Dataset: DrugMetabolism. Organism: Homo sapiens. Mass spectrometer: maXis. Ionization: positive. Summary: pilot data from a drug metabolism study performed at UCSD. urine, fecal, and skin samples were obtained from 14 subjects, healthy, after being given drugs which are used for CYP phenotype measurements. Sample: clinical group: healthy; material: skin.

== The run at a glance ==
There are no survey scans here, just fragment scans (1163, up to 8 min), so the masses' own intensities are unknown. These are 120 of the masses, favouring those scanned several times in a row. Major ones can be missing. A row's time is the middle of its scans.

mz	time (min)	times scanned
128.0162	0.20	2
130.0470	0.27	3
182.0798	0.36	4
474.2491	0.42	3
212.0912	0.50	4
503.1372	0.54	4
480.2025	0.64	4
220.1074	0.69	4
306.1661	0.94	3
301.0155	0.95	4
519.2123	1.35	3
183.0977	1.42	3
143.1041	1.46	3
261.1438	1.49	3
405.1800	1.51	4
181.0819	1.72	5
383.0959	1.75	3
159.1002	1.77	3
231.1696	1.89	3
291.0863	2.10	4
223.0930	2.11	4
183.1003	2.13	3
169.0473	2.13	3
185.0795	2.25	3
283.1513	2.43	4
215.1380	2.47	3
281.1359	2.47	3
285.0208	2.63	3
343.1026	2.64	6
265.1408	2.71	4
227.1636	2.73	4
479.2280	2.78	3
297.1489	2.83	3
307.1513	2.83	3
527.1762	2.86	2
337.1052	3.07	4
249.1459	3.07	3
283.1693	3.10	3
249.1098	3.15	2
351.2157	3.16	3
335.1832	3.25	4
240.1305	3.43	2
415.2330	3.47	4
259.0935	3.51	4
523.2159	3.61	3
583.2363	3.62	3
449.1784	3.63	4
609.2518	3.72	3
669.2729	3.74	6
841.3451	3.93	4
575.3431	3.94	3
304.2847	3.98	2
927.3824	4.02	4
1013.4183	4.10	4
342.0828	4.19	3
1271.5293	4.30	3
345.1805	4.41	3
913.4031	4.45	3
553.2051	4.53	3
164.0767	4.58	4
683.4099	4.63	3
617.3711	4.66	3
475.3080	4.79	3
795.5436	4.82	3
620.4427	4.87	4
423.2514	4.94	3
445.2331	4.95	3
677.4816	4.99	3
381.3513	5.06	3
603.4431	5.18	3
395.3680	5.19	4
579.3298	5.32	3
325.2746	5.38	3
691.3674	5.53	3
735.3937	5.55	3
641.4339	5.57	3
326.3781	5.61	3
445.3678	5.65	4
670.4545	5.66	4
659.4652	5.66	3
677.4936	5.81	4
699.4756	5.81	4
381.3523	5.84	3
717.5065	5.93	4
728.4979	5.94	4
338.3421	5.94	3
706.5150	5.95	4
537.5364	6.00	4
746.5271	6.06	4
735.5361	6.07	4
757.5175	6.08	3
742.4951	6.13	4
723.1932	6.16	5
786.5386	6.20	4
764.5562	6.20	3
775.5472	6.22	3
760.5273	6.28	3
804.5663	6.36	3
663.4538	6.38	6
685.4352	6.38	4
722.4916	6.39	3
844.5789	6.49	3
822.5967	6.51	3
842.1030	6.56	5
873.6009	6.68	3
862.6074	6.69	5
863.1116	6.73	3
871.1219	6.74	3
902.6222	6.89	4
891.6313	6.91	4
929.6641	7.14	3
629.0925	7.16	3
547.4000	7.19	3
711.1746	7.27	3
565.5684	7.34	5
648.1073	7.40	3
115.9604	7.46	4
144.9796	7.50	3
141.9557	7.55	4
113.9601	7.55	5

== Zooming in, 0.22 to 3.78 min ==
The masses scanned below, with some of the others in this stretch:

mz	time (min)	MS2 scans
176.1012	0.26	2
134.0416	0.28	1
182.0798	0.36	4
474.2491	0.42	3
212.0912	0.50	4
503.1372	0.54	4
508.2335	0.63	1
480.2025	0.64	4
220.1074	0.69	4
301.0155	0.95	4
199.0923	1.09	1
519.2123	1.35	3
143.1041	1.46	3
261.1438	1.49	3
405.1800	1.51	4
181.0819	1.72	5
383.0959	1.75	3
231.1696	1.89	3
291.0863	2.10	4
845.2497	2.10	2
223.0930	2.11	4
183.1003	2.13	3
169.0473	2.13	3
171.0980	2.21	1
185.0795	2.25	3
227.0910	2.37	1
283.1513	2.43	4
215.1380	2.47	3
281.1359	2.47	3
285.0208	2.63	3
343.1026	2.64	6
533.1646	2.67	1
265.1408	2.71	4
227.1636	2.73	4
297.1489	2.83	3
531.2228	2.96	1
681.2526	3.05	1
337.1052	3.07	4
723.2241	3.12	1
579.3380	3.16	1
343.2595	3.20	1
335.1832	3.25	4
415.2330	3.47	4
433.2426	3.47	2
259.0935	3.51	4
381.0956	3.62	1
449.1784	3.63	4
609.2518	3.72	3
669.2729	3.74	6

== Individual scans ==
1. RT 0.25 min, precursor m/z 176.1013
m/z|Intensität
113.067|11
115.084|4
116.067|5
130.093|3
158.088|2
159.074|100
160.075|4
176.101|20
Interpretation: C6H13N3O3, seen as [M+H]+. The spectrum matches Citrulline, C(CNC(N)=O)CC(N)C(=O)O (MSI level 2).
Fragment ions:
159.074 C6H11N2O3+
176.101 C6H14N3O3+ precursor

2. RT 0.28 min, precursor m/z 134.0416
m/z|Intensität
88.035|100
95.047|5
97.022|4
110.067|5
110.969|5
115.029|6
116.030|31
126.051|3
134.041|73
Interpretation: Precursor loses H2O to 116.030, CH2O2 to 88.035. No confident formula. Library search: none.

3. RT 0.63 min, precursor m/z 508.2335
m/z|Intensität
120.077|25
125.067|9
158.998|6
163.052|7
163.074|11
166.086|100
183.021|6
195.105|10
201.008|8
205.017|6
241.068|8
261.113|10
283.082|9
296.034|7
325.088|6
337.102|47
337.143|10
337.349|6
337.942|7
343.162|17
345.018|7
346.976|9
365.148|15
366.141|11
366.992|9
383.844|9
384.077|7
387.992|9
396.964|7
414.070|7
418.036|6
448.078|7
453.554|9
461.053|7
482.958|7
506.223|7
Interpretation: Tentative formulas, best first: C29H34NO7+ 0.12. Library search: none.

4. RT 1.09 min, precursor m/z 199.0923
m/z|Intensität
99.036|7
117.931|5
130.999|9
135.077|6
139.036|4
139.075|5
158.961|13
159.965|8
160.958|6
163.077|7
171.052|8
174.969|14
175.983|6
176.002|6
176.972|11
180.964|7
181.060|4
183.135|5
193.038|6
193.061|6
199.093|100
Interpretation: Ion formula probably C8H16NaO4+. This ion alone may not settle the call.

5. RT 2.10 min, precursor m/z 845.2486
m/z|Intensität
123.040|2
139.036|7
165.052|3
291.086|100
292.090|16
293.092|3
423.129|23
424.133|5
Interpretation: The ion is C40H45O20+.
Fragment ions:
291.086 C15H15O6+

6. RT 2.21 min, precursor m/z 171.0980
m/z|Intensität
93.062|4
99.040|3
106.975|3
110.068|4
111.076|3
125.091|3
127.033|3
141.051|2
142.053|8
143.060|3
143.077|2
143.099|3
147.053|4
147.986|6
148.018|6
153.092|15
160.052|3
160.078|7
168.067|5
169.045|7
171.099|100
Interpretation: Precursor loses CH2O2 to 125.091, C2H4O2 to 111.076. No confident formula. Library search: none.

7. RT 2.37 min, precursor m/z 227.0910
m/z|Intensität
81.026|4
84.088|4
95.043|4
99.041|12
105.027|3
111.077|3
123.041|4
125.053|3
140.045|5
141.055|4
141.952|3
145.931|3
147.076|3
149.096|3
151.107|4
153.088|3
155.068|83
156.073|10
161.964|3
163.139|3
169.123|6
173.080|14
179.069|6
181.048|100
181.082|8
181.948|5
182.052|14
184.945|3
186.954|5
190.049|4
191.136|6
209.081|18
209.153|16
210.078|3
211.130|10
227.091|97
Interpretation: C11H15O5+; most likely C11H14O5 as [M+H]+. No structure assigned.
Fragment ions:
173.080 C8H13O4+
179.069 C10H11O3+
181.048 C9H9O4+
209.081 C11H13O4+
227.091 C11H15O5+ precursor
Possible structures for C11H14O5 [M+H]+ (probability):
COc1cc(C(=O)CCO)cc(OC)c1O (33%)
3-hydroxy-1-(2-hydroxy-4,5-dimethoxyphenyl)propan-1-one, COc1cc(O)c(C(=O)CCO)cc1OC (15%)
3-hydroxy-1-(3-hydroxy-4,5-dimethoxyphenyl)propan-1-one, COc1cc(C(=O)CCO)cc(O)c1OC (6%)
3-hydroxy-1-(2-hydroxy-4,6-dimethoxyphenyl)propan-1-one, COc1cc(O)c(C(=O)CCO)c(OC)c1 (3%)
other (43%)

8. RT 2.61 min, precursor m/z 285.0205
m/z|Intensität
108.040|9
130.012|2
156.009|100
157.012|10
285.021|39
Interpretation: Sulfachloropyridazine, Nc1ccc(S(=O)(=O)Nc2ccc(Cl)nn2)cc1; C10H9ClN4O2S, [M+H]+. No standard was run. Class: Benzene and substituted derivatives.
Possible structures for C10H9ClN4O2S [M+H]+ (probability):
Sulfachloropyridazine, Nc1ccc(S(=O)(=O)Nc2ccc(Cl)nn2)cc1 (91%)
Sulfaclozine, Nc1ccc(S(=O)(=O)Nc2cncc(Cl)n2)cc1 (4%)
other (5%)

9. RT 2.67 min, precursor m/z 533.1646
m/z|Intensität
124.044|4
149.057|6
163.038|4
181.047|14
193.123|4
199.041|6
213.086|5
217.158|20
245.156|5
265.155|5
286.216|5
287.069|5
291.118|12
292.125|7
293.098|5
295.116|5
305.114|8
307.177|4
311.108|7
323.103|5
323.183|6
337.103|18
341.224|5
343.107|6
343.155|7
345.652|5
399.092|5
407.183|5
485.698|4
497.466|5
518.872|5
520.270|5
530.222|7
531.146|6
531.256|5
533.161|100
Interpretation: Ion formula probably C24H30NaO12+. This ion alone may not settle the call.
Fragment ions:
149.057 C7H10NaO2+
163.038 C9H7O3+
193.123 C12H17O2+
213.086 C12H14NaO2+
217.158 C15H21O+
265.155 C17H22NaO+
305.114 C18H18NaO3+
337.103 C18H18NaO5+
343.155 C20H23O5+
533.161 C24H30NaO12+ precursor

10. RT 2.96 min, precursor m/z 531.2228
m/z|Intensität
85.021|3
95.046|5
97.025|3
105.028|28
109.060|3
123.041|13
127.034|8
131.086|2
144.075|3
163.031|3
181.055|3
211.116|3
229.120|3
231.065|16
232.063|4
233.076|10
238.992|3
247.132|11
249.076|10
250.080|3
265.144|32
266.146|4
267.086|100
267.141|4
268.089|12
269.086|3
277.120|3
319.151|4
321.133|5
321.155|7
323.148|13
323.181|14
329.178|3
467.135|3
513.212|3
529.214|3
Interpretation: Ion formula probably C28H35O10+. This scan alone may not settle the call.
Fragment ions:
231.065 C13H11O4+
247.132 C15H19O3+
249.076 C13H13O5+
265.144 C15H21O4+
267.086 C13H15O6+
319.151 C18H23O5+
321.133 C17H21O6+
321.155 C14H25O8+
323.148 C17H23O6+

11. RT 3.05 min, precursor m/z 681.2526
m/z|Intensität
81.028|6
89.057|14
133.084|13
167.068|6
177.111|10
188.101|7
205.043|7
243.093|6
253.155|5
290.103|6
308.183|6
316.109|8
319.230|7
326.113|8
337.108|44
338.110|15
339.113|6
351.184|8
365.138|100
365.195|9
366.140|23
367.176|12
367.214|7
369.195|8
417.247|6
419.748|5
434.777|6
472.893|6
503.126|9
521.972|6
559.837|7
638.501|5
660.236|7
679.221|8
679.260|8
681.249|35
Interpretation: C34H42NaO13+; most likely C34H42O13 as [M+Na]+. No structure assigned. This ion alone may not settle the call.
Fragment ions:
133.084 C6H13O3+
167.068 C7H12NaO3+
177.111 C8H17O4+
253.155 C16H22NaO+
367.176 C19H27O7+
367.214 C20H31O6+
503.126 C26H24NaO9+
681.249 C34H42NaO13+ precursor

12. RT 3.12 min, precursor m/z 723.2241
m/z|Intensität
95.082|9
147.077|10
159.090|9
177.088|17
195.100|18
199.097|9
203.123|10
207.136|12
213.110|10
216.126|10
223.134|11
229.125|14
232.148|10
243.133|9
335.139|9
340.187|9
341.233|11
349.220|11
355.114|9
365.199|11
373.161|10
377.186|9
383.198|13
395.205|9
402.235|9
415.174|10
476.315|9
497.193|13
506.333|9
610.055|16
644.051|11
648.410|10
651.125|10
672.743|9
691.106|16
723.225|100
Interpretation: C35H40NaO15+; most likely C35H40O15 as [M+Na]+. No structure assigned. This ion alone may not settle the call.
Fragment ions:
147.077 C8H12NaO+
177.088 C9H14NaO2+
199.097 C10H15O4+
243.133 C14H20NaO2+
341.233 C19H33O5+
651.125 C30H28NaO15+
723.225 C35H40NaO15+ precursor

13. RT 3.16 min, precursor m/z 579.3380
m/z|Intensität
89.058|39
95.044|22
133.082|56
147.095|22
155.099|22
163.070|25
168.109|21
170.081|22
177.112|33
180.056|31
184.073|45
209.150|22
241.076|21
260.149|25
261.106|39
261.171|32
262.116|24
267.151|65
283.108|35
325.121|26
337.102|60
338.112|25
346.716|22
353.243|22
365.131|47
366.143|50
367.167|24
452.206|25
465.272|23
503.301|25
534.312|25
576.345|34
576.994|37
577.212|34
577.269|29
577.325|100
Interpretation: Precursor loses CH3NO to 534.312. Low-mass fragments fit 89.058 C4H9O2+. No confident formula. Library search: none.

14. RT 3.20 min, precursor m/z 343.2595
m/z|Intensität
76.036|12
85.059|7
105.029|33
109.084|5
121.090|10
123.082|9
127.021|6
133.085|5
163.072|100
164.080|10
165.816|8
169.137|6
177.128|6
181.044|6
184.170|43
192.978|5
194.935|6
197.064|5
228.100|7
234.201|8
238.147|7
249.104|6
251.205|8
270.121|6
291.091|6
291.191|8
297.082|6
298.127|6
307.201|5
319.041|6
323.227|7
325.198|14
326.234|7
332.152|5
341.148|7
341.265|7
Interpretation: Tentative formulas, best first: C18H35N2O4+ 0.69. If right, neutral C18H34N2O4, [M+H]+. Assuming C18H35N2O4+: peaks explained: 326.234 C18H32NO4+, 184.170 C11H22NO+, 177.128 C12H17O+, 163.072 C5H11N2O4+, 123.082 C8H11O+, 105.029 C2H5N2O3+. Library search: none.

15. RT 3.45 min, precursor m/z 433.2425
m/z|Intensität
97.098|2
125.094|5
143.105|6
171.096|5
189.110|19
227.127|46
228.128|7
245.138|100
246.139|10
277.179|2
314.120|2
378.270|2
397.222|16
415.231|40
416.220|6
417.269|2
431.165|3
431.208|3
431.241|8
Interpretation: Ion formula probably C21H37O9+.
Fragment ions:
125.094 C8H13O+
143.105 C8H15O2+
189.110 C9H17O4+
227.127 C12H19O4+
245.138 C12H21O5+
397.222 C21H33O7+
415.231 C21H35O8+

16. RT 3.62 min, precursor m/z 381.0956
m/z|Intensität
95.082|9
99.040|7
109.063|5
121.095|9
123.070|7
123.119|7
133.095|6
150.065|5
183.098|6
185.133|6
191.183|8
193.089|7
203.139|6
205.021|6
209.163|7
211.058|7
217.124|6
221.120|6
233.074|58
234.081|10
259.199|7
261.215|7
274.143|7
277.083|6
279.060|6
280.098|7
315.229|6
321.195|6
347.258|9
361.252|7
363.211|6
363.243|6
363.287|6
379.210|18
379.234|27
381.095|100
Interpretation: Low-mass fragments fit 133.095 C5H13N2O2+, 121.095 C4H13N2O2+. No confident formula. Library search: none.

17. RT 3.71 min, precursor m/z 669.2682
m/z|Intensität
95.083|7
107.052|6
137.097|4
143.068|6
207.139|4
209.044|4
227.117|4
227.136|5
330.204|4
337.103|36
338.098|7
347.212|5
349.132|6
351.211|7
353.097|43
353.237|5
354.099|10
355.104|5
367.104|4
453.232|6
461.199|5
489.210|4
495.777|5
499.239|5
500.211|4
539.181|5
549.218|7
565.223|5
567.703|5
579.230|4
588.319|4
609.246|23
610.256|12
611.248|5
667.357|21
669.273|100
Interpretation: Precursor loses C2H4O2 to 609.246. Low-mass fragments fit 137.097 C9H13O+. No confident formula. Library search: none.

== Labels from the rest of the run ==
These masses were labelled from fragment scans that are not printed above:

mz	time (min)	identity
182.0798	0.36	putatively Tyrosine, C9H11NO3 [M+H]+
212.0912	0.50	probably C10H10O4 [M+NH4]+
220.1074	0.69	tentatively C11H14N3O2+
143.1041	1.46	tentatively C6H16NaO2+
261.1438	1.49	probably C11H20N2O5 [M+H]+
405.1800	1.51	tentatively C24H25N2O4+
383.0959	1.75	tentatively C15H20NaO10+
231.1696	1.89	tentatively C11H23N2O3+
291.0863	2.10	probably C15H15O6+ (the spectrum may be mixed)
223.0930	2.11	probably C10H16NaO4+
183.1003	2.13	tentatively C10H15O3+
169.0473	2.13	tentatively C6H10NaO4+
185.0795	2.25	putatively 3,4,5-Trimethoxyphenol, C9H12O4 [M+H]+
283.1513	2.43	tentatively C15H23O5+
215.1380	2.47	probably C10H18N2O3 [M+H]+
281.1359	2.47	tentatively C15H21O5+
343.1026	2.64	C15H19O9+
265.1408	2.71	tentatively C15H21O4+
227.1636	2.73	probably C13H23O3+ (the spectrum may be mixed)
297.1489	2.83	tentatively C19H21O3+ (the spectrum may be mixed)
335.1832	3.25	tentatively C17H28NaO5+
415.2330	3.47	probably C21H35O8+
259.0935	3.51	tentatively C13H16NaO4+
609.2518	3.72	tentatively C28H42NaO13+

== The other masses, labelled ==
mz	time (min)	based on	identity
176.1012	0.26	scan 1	putatively Citrulline, C6H13N3O3 [M+H]+
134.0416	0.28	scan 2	unknown
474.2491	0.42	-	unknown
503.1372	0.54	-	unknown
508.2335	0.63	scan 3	unknown
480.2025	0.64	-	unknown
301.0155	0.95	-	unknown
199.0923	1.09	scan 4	tentatively C8H16NaO4+
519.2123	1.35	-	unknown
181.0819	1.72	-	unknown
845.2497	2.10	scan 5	C40H45O20+
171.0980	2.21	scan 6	unknown
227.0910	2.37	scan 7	probably C11H14O5 [M+H]+
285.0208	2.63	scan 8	Sulfachloropyridazine, C10H9ClN4O2S [M+H]+, often an added standard
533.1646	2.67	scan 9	tentatively C24H30NaO12+
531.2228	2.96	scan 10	tentatively C28H35O10+
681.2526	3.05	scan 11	probably C34H42O13 [M+Na]+
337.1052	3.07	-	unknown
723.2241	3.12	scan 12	probably C35H40O15 [M+Na]+
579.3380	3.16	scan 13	unknown
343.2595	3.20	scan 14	unknown
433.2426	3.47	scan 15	tentatively C21H37O9+
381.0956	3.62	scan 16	unknown
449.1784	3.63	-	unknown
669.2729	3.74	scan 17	unknown